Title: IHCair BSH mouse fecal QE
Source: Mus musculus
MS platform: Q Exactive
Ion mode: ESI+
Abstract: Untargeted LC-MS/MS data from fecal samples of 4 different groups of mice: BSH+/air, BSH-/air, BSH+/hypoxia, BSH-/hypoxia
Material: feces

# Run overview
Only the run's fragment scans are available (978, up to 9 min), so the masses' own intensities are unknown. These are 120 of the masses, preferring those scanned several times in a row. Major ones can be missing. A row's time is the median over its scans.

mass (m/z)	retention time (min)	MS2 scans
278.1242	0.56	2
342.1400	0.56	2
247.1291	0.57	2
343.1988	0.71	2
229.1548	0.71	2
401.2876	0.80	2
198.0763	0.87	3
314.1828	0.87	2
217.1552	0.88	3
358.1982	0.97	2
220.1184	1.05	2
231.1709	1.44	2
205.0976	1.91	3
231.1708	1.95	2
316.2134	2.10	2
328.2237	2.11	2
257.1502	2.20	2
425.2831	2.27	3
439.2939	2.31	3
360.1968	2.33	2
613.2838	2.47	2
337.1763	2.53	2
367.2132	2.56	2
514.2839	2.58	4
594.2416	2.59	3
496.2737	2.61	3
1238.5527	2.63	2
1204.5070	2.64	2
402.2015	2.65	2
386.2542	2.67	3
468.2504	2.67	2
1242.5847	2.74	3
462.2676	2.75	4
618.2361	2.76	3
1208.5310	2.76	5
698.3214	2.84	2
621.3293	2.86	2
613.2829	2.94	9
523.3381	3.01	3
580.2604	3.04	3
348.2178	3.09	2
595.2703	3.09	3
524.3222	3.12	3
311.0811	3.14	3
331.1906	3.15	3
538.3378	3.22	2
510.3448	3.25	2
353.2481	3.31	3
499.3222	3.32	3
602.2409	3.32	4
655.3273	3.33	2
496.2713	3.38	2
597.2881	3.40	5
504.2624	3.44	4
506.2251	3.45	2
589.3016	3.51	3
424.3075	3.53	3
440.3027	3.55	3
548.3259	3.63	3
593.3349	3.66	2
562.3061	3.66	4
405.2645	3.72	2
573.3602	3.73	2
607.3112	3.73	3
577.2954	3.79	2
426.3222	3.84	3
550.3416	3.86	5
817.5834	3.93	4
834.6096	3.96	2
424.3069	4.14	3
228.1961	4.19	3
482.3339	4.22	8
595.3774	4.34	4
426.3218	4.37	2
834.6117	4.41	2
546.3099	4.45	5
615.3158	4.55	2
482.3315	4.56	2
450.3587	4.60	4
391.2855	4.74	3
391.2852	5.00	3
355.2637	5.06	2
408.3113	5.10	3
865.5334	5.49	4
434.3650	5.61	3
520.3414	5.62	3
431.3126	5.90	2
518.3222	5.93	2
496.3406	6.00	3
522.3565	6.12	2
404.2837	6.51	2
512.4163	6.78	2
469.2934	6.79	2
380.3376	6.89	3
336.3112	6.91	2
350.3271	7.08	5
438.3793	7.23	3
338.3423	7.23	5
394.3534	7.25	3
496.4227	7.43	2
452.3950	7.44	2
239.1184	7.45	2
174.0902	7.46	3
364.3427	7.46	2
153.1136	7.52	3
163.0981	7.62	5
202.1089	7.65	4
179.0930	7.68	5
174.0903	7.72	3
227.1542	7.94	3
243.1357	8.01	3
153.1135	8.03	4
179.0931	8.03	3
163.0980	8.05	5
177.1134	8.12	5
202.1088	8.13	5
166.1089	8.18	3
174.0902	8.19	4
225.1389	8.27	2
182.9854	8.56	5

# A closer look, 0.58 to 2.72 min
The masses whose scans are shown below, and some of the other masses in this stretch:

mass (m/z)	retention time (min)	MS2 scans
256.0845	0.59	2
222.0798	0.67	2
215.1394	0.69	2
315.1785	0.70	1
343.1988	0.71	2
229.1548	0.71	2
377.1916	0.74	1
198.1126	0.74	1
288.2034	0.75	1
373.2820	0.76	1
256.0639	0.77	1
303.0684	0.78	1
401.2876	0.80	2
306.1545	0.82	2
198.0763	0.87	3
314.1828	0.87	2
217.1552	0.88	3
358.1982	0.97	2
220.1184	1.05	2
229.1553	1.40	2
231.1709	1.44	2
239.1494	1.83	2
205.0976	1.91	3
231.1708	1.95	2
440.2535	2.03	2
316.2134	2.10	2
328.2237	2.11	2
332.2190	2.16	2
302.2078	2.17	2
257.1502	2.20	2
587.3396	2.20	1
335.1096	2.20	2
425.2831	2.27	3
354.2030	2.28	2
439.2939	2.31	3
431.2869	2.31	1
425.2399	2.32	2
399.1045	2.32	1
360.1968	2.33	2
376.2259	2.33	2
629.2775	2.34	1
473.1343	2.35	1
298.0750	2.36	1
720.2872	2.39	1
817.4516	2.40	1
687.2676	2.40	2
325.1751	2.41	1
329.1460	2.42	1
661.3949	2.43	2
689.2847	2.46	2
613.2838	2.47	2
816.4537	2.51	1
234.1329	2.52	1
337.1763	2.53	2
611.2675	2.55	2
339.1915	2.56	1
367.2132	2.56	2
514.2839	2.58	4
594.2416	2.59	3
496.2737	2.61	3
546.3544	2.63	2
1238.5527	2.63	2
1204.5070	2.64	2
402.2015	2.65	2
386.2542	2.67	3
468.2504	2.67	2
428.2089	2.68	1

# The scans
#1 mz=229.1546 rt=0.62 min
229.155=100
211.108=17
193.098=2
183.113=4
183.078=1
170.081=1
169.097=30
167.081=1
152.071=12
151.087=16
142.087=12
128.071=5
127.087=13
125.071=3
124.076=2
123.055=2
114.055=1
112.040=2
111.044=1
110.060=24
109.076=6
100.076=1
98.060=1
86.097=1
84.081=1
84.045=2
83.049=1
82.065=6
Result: Best ion formula, uncertain: C11H21N2O3+. (p = 0.51).
Peak assignments: 82.065 C5H8N+ loss of C6H13NO3 | 84.045 C4H6NO+ loss of C7H15NO2 | 109.076 C6H9N2+ loss of C5H12O3 | 110.060 C6H8NO+ loss of C5H13NO2 | 112.040 C5H6NO2+ loss of C6H15NO | 123.055 C6H7N2O+ | 124.076 C7H10NO+ loss of C4H11NO2 | 125.071 C6H9N2O+ loss of C5H12O2 | 127.087 C6H11N2O+ loss of C5H10O2 | 128.071 C6H10NO2+ loss of C5H11NO | 142.087 C7H12NO2+ loss of C4H9NO | 151.087 C8H11N2O+ | 152.071 C8H10NO2+ | 167.081 C8H11N2O2+ | 169.097 C8H13N2O2+ loss of C3H8O | 170.081 C8H12NO3+ loss of C3H9N | 183.113 C9H15N2O2+ loss of C2H6O | 229.155 precursor

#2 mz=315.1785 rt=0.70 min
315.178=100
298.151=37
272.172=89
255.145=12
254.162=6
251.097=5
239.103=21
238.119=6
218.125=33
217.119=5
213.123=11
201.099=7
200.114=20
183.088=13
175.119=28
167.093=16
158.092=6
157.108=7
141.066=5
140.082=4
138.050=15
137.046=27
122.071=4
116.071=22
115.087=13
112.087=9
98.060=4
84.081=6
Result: Likely formula C12H22N6O4 ([M+H]+, ion C12H23N6O4+). (p = 0.99). Likely class: Polypeptides.
Peak assignments: 84.081 C5H10N+ | 98.060 C5H8NO+ | 112.087 C5H10N3+ | 115.087 C5H11N2O+ | 116.071 C5H10NO2+ loss of C7H13N5O2 | 122.071 C6H8N3+ loss of C6H15N3O4 | 137.046 C5H5N4O+ loss of C7H18N2O3 | 140.082 C6H10N3O+ loss of C6H13N3O3 | 141.066 C6H9N2O2+ loss of C6H14N4O2 | 157.108 C6H13N4O+ loss of C6H10N2O3 | 158.092 C6H12N3O2+ loss of C6H11N3O2 | 167.093 C7H11N4O+ loss of C5H12N2O3 | 175.119 C6H15N4O2+ loss of C6H8N2O2 | 183.088 C7H11N4O2+ loss of C5H12N2O2 | 200.114 C7H14N5O2+ loss of C5H9NO2 | 201.099 C7H13N4O3+ loss of C5H10N2O | 213.123 C10H17N2O3+ loss of C2H6N4O | 218.125 C7H16N5O3+ loss of C5H7NO | 238.119 C11H16N3O3+ loss of CH7N3O | 254.162 C11H20N5O2+ loss of CH3NO2 | 255.145 C11H19N4O3+ loss of CH4N2O | 272.172 C11H22N5O3+ loss of HNCO | 298.151 C12H20N5O4+ loss of NH3 | 315.178 precursor

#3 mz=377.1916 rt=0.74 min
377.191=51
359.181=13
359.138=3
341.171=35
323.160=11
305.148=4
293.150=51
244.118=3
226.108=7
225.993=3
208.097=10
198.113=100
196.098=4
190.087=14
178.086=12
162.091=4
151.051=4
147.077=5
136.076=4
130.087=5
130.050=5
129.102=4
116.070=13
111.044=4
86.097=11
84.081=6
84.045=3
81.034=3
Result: Best ion formula, uncertain: C16H29N2O8+. (p = 0.54).
Peak assignments: 84.081 C5H10N+ | 86.097 C5H12N+ | 116.070 C5H10NO2+ | 130.050 C5H8NO3+ | 130.087 C6H12NO2+ | 147.077 C5H11N2O3+ | 162.091 C10H12NO+ | 178.086 C10H12NO2+ | 190.087 C11H12NO2+ | 198.113 C10H16NO3+ loss of C6H13NO5 | 226.108 C11H16NO4+ loss of C5H13NO4 | 293.150 C15H21N2O4+ | 323.160 C16H23N2O5+ loss of 3 H2O | 341.171 C16H25N2O6+ loss of 2 H2O | 359.181 C16H27N2O7+ loss of H2O | 377.191 precursor

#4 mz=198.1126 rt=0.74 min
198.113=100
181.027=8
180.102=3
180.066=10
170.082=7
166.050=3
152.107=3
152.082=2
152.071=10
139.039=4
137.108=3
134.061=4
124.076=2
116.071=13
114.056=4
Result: The ion is C10H16NO3+. (p = 0.97).
Peak assignments: 114.056 C5H8NO2+ loss of C5H8O | 116.071 C5H10NO2+ loss of C5H6O | 124.076 C7H10NO+ loss of C3H6O2 | 134.061 C8H8NO+ | 139.039 C7H7O3+ loss of C3H9N | 152.071 C8H10NO2+ loss of C2H6O | 152.107 C9H14NO+ loss of CH2O2 | 170.082 C8H12NO3+ loss of C2H4 | 180.102 C10H14NO2+ loss of H2O | 198.113 precursor

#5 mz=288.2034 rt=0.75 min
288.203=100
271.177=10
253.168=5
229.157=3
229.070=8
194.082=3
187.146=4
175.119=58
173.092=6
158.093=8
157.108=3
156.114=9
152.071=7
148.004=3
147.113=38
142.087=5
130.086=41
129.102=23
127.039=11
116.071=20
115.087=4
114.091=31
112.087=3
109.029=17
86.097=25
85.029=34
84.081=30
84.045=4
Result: Likely formula C12H25N5O3 ([M+H]+, ion C12H26N5O3+). (p = 0.73).
Peak assignments: 84.045 C4H6NO+ | 84.081 C5H10N+ | 85.029 C4H5O2+ | 86.097 C5H12N+ | 109.029 C6H5O2+ | 112.087 C5H10N3+ loss of C7H16N2O3 | 114.091 C6H12NO+ loss of C6H14N4O2 | 115.087 C5H11N2O+ loss of C7H15N3O2 | 116.071 C5H10NO2+ loss of C7H16N4O | 127.039 C6H7O3+ loss of C6H19N5 | 129.102 C6H13N2O+ loss of C6H13N3O2 | 130.086 C6H12NO2+ loss of C6H14N4O | 142.087 C7H12NO2+ loss of C5H14N4O | 147.113 C6H15N2O2+ loss of C6H11N3O | 152.071 C8H10NO2+ | 156.114 C7H14N3O+ loss of C5H12N2O2 | 157.108 C6H13N4O+ loss of C6H13NO2 | 158.093 C6H12N3O2+ loss of C6H14N2O | 173.092 C7H13N2O3+ loss of C5H13N3 | 175.119 C6H15N4O2+ loss of C6H11NO | 271.177 C12H23N4O3+ loss of NH3 | 288.203 precursor

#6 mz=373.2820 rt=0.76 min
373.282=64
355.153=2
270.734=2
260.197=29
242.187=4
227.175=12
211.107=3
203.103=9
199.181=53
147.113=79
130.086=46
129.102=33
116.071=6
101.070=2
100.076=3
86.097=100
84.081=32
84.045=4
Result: C18H36N4O4, seen as [M+H]+. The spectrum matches isoleucylisoleucyllysine, CCC(C)C(N)C(=O)NC(C(=O)NC(CCCCN)C(=O)O)C(C)CC (MSI level 2). Stereochemistry is not determined.
Peak assignments: 84.045 C4H6NO+ | 84.081 C5H10N+ | 86.097 C5H12N+ | 116.071 C5H10NO2+ | 129.102 C6H13N2O+ | 130.086 C6H12NO2+ | 147.113 C6H15N2O2+ | 199.181 C11H23N2O+ loss of C7H14N2O3 | 227.175 C12H23N2O2+ loss of C6H14N2O2 | 242.187 C12H24N3O2+ loss of C6H13NO2 | 260.197 C12H26N3O3+ loss of C6H11NO | 373.282 precursor

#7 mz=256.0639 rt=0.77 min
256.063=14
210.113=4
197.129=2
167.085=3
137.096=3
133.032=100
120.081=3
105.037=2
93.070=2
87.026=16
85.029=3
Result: C11H14NO4S+ fits the precursor's mass; [M+H]+ of C11H13NO4S. Structure not assigned.
Peak assignments: 87.026 C4H7S+ loss of C7H7NO4 | 133.032 C5H9O2S+ loss of C6H5NO2 | 256.063 precursor

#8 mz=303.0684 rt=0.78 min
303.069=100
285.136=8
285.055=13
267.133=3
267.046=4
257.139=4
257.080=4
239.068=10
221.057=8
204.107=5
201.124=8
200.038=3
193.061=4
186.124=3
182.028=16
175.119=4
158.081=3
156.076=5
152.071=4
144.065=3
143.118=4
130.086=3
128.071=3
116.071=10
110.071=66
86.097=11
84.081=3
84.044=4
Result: Fragments with one fitting formula: 156.076 C6H10N3O2+, 152.071 C8H10NO2+, 116.071 C5H10NO2+, 110.071 C5H8N3+, 86.097 C5H12N+, 84.044 C4H6NO+.

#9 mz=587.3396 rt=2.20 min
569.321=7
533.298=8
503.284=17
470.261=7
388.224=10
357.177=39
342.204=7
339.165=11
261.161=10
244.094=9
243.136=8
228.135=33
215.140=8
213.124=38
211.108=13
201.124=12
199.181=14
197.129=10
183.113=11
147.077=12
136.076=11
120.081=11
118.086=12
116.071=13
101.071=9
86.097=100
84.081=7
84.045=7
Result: Fragments with one fitting formula: 147.077 C5H11N2O3+, 136.076 C8H10NO+, 120.081 C8H10N+, 118.086 C5H12NO2+, 116.071 C5H10NO2+, 101.071 C4H9N2O+, 86.097 C5H12N+, 84.081 C5H10N+, 84.045 C4H6NO+. Tentative formulas, best first: C26H47N6O9+ 0.14.

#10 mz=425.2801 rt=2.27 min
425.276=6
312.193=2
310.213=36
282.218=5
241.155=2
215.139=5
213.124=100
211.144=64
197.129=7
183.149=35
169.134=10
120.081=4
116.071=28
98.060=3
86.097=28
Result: Fragments with one fitting formula: 169.134 C9H17N2O+, 116.071 C5H10NO2+, 86.097 C5H12N+.

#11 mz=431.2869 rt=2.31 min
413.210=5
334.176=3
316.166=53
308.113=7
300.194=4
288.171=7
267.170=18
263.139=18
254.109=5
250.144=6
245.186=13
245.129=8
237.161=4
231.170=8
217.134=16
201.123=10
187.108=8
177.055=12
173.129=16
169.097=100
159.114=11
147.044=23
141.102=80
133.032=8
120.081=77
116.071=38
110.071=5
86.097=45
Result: Best ion formula, uncertain: C20H39N4O6+. (p = 0.52).
Peak assignments: 86.097 C5H12N+ | 110.071 C5H8N3+ | 116.071 C5H10NO2+ | 120.081 C8H10N+ | 141.102 C7H13N2O+ | 147.044 C9H7O2+ | 159.114 C7H15N2O2+ | 169.097 C8H13N2O2+ | 173.129 C8H17N2O2+ | 177.055 C10H9O3+ | 187.108 C8H15N2O3+ | 201.123 C9H17N2O3+ | 217.134 C13H17N2O+ | 231.170 C11H23N2O3+ | 237.161 C13H21N2O2+ loss of C7H18N2O4 | 245.186 C12H25N2O3+ loss of C8H14N2O3 | 267.170 C14H23N2O3+ loss of C6H16N2O3

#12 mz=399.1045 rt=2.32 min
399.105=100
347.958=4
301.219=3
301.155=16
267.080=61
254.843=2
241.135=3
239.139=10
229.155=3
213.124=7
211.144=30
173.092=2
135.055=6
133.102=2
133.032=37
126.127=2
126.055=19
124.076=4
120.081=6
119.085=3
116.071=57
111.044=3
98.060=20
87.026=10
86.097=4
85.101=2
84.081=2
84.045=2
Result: Tentative formulas, best first: C17H23N2O5S2+ 0.68. If right, neutral C17H22N2O5S2, [M+H]+. If C17H23N2O5S2+: peaks explained: 301.155 C17H21N2O3+, 267.080 C12H15N2O3S+, 239.139 C12H19N2O3+, 213.124 C10H17N2O3+, 211.144 C11H19N2O2+, 135.055 C7H7N2O+, 133.032 C5H9O2S+, 126.055 C6H8NO2+, 124.076 C7H10NO+, 120.081 C8H10N+, 119.085 C9H11+, 116.071 C5H10NO2+, 111.044 C6H7O2+, 98.060 C5H8NO+, 87.026 C4H7S+, 86.097 C5H12N+.

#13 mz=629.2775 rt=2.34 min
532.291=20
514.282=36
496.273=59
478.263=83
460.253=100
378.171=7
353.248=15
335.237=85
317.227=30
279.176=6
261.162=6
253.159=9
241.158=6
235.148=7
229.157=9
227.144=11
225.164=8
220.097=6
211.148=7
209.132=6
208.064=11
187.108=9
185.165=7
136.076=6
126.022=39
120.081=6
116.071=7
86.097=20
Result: Best ion formula, uncertain: C26H49N2O11S2+. (p = 0.62).
Peak assignments: 86.097 C5H12N+ | 116.071 C5H10NO2+ | 120.081 C8H10N+ | 126.022 C2H8NO3S+ | 136.076 C8H10NO+ | 185.165 C10H21N2O+ | 187.108 C8H15N2O3+ | 208.064 C7H14NO4S+ | 211.148 C16H19+ | 220.097 C12H14NO3+ | 225.164 C17H21+ | 227.144 C16H19O+ | 241.158 C17H21O+ | 261.162 C12H25N2O2S+ | 460.253 C22H38NO9+ loss of C4H11NO2S2

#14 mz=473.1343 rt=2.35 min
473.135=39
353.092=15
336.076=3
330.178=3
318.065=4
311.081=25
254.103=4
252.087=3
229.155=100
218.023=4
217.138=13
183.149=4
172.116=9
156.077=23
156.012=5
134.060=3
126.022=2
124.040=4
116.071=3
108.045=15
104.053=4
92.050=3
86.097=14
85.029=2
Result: Mass differences fit C6H10O5 to 311.081. Fragments with one fitting formula: 156.077 C6H10N3O2+, 108.045 C6H6NO+, 86.097 C5H12N+.

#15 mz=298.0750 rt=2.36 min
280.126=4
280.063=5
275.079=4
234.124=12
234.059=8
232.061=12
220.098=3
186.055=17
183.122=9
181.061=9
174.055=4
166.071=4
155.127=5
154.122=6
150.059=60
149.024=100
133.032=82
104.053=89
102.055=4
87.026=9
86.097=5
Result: [M+H]+ of C13H15NO5S, probably 2-[(1-carboxy-3-methylsulfanylpropyl)carbamoyl]benzoic acid, CSCCC(NC(=O)c1ccccc1C(=O)O)C(=O)O. (p = 0.73). Likely class: Carboxylic acids and derivatives.
Peak assignments: 86.097 C5H12N+ | 87.026 C4H7S+ | 102.055 C4H8NO2+ loss of C9H8O3S | 104.053 C4H10NS+ loss of C9H6O5 | 133.032 C5H9O2S+ (piece *C(CCSC)C(=O)O) | 149.024 C8H5O3+ (piece *C(=O)c1ccccc1C(=O)O) | 150.059 C5H12NO2S+ (piece *NC(CCSC)C(=O)O) | 186.055 C11H8NO2+ | 232.061 C12H10NO4+ | 234.059 C12H12NO2S+ loss of CH2O2 + H2O | 280.063 C13H14NO4S+ loss of H2O
Ranked candidates for C13H15NO5S [M+H]+: 2-[(1-carboxy-3-methylsulfanylpropyl)carbamoyl]benzoic acid, CSCCC(NC(=O)c1ccccc1C(=O)O)C(=O)O, p=0.73 | other, p=0.27

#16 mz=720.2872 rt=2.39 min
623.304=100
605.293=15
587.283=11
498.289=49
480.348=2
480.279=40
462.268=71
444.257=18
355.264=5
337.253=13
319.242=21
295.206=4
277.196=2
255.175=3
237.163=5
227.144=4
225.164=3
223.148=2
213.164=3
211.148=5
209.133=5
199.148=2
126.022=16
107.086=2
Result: Tentative formulas, best first: C27H50N3O17S+ 0.10.

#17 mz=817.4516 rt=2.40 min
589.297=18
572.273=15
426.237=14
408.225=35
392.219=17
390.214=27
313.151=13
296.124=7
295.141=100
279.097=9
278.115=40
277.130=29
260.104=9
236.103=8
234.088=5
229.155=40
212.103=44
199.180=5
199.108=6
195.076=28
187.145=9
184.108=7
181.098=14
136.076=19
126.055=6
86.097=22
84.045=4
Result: Best ion formula, uncertain: C39H61N8O11+. (p = 0.65).
Peak assignments: 84.045 C4H6NO+ | 86.097 C5H12N+ | 126.055 C6H8NO2+ | 136.076 C8H10NO+ | 181.098 C9H13N2O2+ | 184.108 C8H14N3O2+ | 187.145 C9H19N2O2+ | 195.076 C9H11N2O3+ | 199.108 C9H15N2O3+ | 212.103 C9H14N3O3+ | 229.155 C11H21N2O3+ | 234.088 C11H12N3O3+ | 236.103 C11H14N3O3+ | 277.130 C13H17N4O3+ | 279.097 C13H15N2O5+ | 296.124 C13H18N3O5+ | 408.225 C19H30N5O5+ | 572.273 C28H38N5O8+

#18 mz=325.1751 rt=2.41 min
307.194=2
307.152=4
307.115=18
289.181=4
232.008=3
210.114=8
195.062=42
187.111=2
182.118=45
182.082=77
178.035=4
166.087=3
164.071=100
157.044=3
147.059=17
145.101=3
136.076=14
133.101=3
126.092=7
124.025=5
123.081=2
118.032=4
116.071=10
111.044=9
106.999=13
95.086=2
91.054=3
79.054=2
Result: Best ion formula, uncertain: C16H25N2O5+. The call may need more than this one scan. (p = 0.53).
Peak assignments: 106.999 C2H3O5+ | 111.044 C6H7O2+ | 116.071 C5H10NO2+ | 124.025 C2H6NO5+ | 126.092 C7H12NO+ loss of C9H13NO4 | 136.076 C8H10NO+ loss of C8H15NO4 | 164.071 C9H10NO2+ loss of C7H15NO3 | 182.082 C9H12NO3+ loss of C7H13NO2 | 182.118 C10H16NO2+ loss of C6H9NO3 | 210.114 C11H16NO3+ loss of C5H9NO2

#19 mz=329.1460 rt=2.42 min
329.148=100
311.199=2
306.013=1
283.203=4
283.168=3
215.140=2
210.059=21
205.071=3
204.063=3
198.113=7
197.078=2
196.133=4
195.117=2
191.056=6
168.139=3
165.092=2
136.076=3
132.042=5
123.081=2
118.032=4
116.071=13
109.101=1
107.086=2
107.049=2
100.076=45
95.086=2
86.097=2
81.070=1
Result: Best ion formula, uncertain: C16H22N2NaO4+. This ion alone may not settle the call. (p = 0.61).
Peak assignments: 86.097 C5H12N+ | 100.076 C5H10NO+ | 107.086 C8H11+ | 116.071 C5H10NO2+ | 132.042 C6H7NNaO+ loss of C10H15NO3 | 136.076 C8H10NO+ loss of C8H12NNaO3 | 168.139 C10H18NO+ loss of C6H4NNaO3 | 191.056 C8H10NNaO3+• | 196.133 C11H18NO2+ loss of C5H4NNaO2 | 197.078 C8H14NaO4+ loss of C8H8N2 | 198.113 C10H16NO3+ loss of C6H6NNaO | 204.063 C9H11NNaO3+ loss of C7H11NO | 329.148 precursor

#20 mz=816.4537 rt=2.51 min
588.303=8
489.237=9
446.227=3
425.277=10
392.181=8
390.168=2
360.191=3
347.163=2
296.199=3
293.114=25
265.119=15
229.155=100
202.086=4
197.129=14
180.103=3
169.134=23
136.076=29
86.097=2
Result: Likely formula C40H61N7O11 ([M+H]+, ion C40H62N7O11+). A better scan would help confirm this. (p = 0.83).
Peak assignments: 136.076 C8H10NO+ | 169.134 C9H17N2O+ | 197.129 C10H17N2O2+ | 229.155 C11H21N2O3+ | 392.181 C19H26N3O6+ | 588.303 C29H42N5O8+

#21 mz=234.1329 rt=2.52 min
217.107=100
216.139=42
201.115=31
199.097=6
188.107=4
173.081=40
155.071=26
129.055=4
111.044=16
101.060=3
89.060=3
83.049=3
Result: [M+NH4]+ of C10H16O5; probably Lactone G (AA-DEG), O=C1CCCCC(=O)OCCOCCO1 or a near isomer. (p = 0.77).
Peak assignments: 111.044 C6H7O2+ | 129.055 C6H9O3+ loss of C4H11NO2 | 155.071 C8H11O3+ | 173.081 C8H13O4+ loss of C2H7NO | 199.097 C10H15O4+ loss of H2O + NH3 | 217.107 C10H17O5+ loss of NH3
Ranked candidates for C10H16O5 [M+NH4]+: Lactone G (AA-DEG), O=C1CCCCC(=O)OCCOCCO1, p=0.46 | 1,2,7-trioxacyclotridecane-8,13-dione, O=C1CCCCC(=O)OOCCCCO1, p=0.05 | 9,10-dimethyl-1,4,7-trioxacycloundecane-8,11-dione, CC1C(=O)OCCOCCOC(=O)C1C, p=0.03 | other, p=0.46

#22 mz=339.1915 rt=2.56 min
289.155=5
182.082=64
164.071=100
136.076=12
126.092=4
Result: Tentative formulas, best first: C17H27N2O5+ 0.85. If right, neutral C17H26N2O5, [M+H]+. If C17H27N2O5+: assigned ions: 289.155 C16H21N2O3+, 182.082 C9H12NO3+, 164.071 C9H10NO2+, 136.076 C8H10NO+.

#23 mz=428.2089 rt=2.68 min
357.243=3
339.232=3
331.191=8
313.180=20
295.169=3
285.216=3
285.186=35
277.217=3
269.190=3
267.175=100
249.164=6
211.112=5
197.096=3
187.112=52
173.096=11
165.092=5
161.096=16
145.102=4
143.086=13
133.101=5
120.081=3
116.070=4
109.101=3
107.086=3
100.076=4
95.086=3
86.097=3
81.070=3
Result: Fragments with one fitting formula: 143.086 C11H11+, 133.101 C10H13+. Tentative formulas, best first: C24H30NO6+ 0.22.

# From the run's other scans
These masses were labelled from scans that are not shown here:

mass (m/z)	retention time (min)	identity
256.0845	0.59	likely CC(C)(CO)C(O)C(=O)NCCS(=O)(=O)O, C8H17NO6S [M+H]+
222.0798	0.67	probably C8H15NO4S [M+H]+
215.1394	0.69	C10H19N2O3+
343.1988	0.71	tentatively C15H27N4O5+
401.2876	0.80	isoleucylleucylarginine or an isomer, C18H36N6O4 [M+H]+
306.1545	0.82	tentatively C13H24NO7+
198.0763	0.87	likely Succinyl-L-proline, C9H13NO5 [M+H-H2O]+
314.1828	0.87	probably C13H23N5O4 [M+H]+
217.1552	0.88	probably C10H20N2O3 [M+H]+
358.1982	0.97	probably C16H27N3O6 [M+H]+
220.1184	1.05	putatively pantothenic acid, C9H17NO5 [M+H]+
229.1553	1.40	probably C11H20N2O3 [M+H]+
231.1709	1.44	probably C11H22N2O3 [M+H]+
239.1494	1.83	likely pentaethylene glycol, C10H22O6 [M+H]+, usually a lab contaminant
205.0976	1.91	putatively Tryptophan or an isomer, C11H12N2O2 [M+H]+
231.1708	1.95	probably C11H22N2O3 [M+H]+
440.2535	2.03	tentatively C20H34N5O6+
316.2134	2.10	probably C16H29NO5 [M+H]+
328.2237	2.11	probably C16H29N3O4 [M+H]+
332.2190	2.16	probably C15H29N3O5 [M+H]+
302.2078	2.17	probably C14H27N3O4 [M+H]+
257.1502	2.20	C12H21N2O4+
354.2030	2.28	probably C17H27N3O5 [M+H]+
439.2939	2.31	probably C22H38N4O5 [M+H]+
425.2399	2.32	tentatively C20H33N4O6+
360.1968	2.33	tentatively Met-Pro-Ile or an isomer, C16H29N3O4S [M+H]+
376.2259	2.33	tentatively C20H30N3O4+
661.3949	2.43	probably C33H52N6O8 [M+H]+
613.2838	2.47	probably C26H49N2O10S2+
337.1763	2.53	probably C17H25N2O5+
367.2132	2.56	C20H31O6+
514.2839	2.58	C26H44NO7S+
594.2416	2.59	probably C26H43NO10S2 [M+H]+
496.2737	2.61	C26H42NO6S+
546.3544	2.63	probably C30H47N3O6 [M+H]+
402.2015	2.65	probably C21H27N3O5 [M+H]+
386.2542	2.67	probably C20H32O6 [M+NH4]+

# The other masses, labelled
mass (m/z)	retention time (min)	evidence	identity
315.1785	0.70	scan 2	probably C12H22N6O4 [M+H]+
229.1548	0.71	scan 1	tentatively C11H21N2O3+
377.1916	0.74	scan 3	tentatively C16H29N2O8+
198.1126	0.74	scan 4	C10H16NO3+
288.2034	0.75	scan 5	probably C12H25N5O3 [M+H]+
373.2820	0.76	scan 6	putatively isoleucylisoleucyllysine or an isomer, C18H36N4O4 [M+H]+
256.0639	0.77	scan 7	probably C11H13NO4S [M+H]+
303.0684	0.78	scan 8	unknown
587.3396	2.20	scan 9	unknown
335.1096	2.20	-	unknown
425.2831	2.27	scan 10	unknown
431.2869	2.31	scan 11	tentatively C20H39N4O6+
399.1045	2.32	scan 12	unknown
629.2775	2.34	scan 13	tentatively C26H49N2O11S2+
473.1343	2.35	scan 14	unknown
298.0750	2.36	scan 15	likely 2-[(1-carboxy-3-methylsulfanylpropyl)carbamoyl]benzoic acid, C13H15NO5S [M+H]+
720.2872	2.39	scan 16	unknown
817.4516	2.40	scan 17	tentatively C39H61N8O11+
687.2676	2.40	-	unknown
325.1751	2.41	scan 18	tentatively C16H25N2O5+
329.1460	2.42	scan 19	tentatively C16H22N2NaO4+
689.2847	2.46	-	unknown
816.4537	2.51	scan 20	probably C40H61N7O11 [M+H]+
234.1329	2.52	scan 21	likely Lactone G (AA-DEG) or an isomer, C10H16O5 [M+NH4]+, usually a lab contaminant
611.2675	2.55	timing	probably [M+NH4]+ of the molecule that gives 594.2416 (C26H43NO10S2)
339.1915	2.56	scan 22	unknown
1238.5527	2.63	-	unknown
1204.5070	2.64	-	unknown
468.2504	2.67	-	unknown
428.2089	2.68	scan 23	unknown

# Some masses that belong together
- At 2.59 min, 2 masses probably come from one molecule, C26H43NO10S2: 594.2416 [M+H]+ and 611.2675 [M+NH4]+.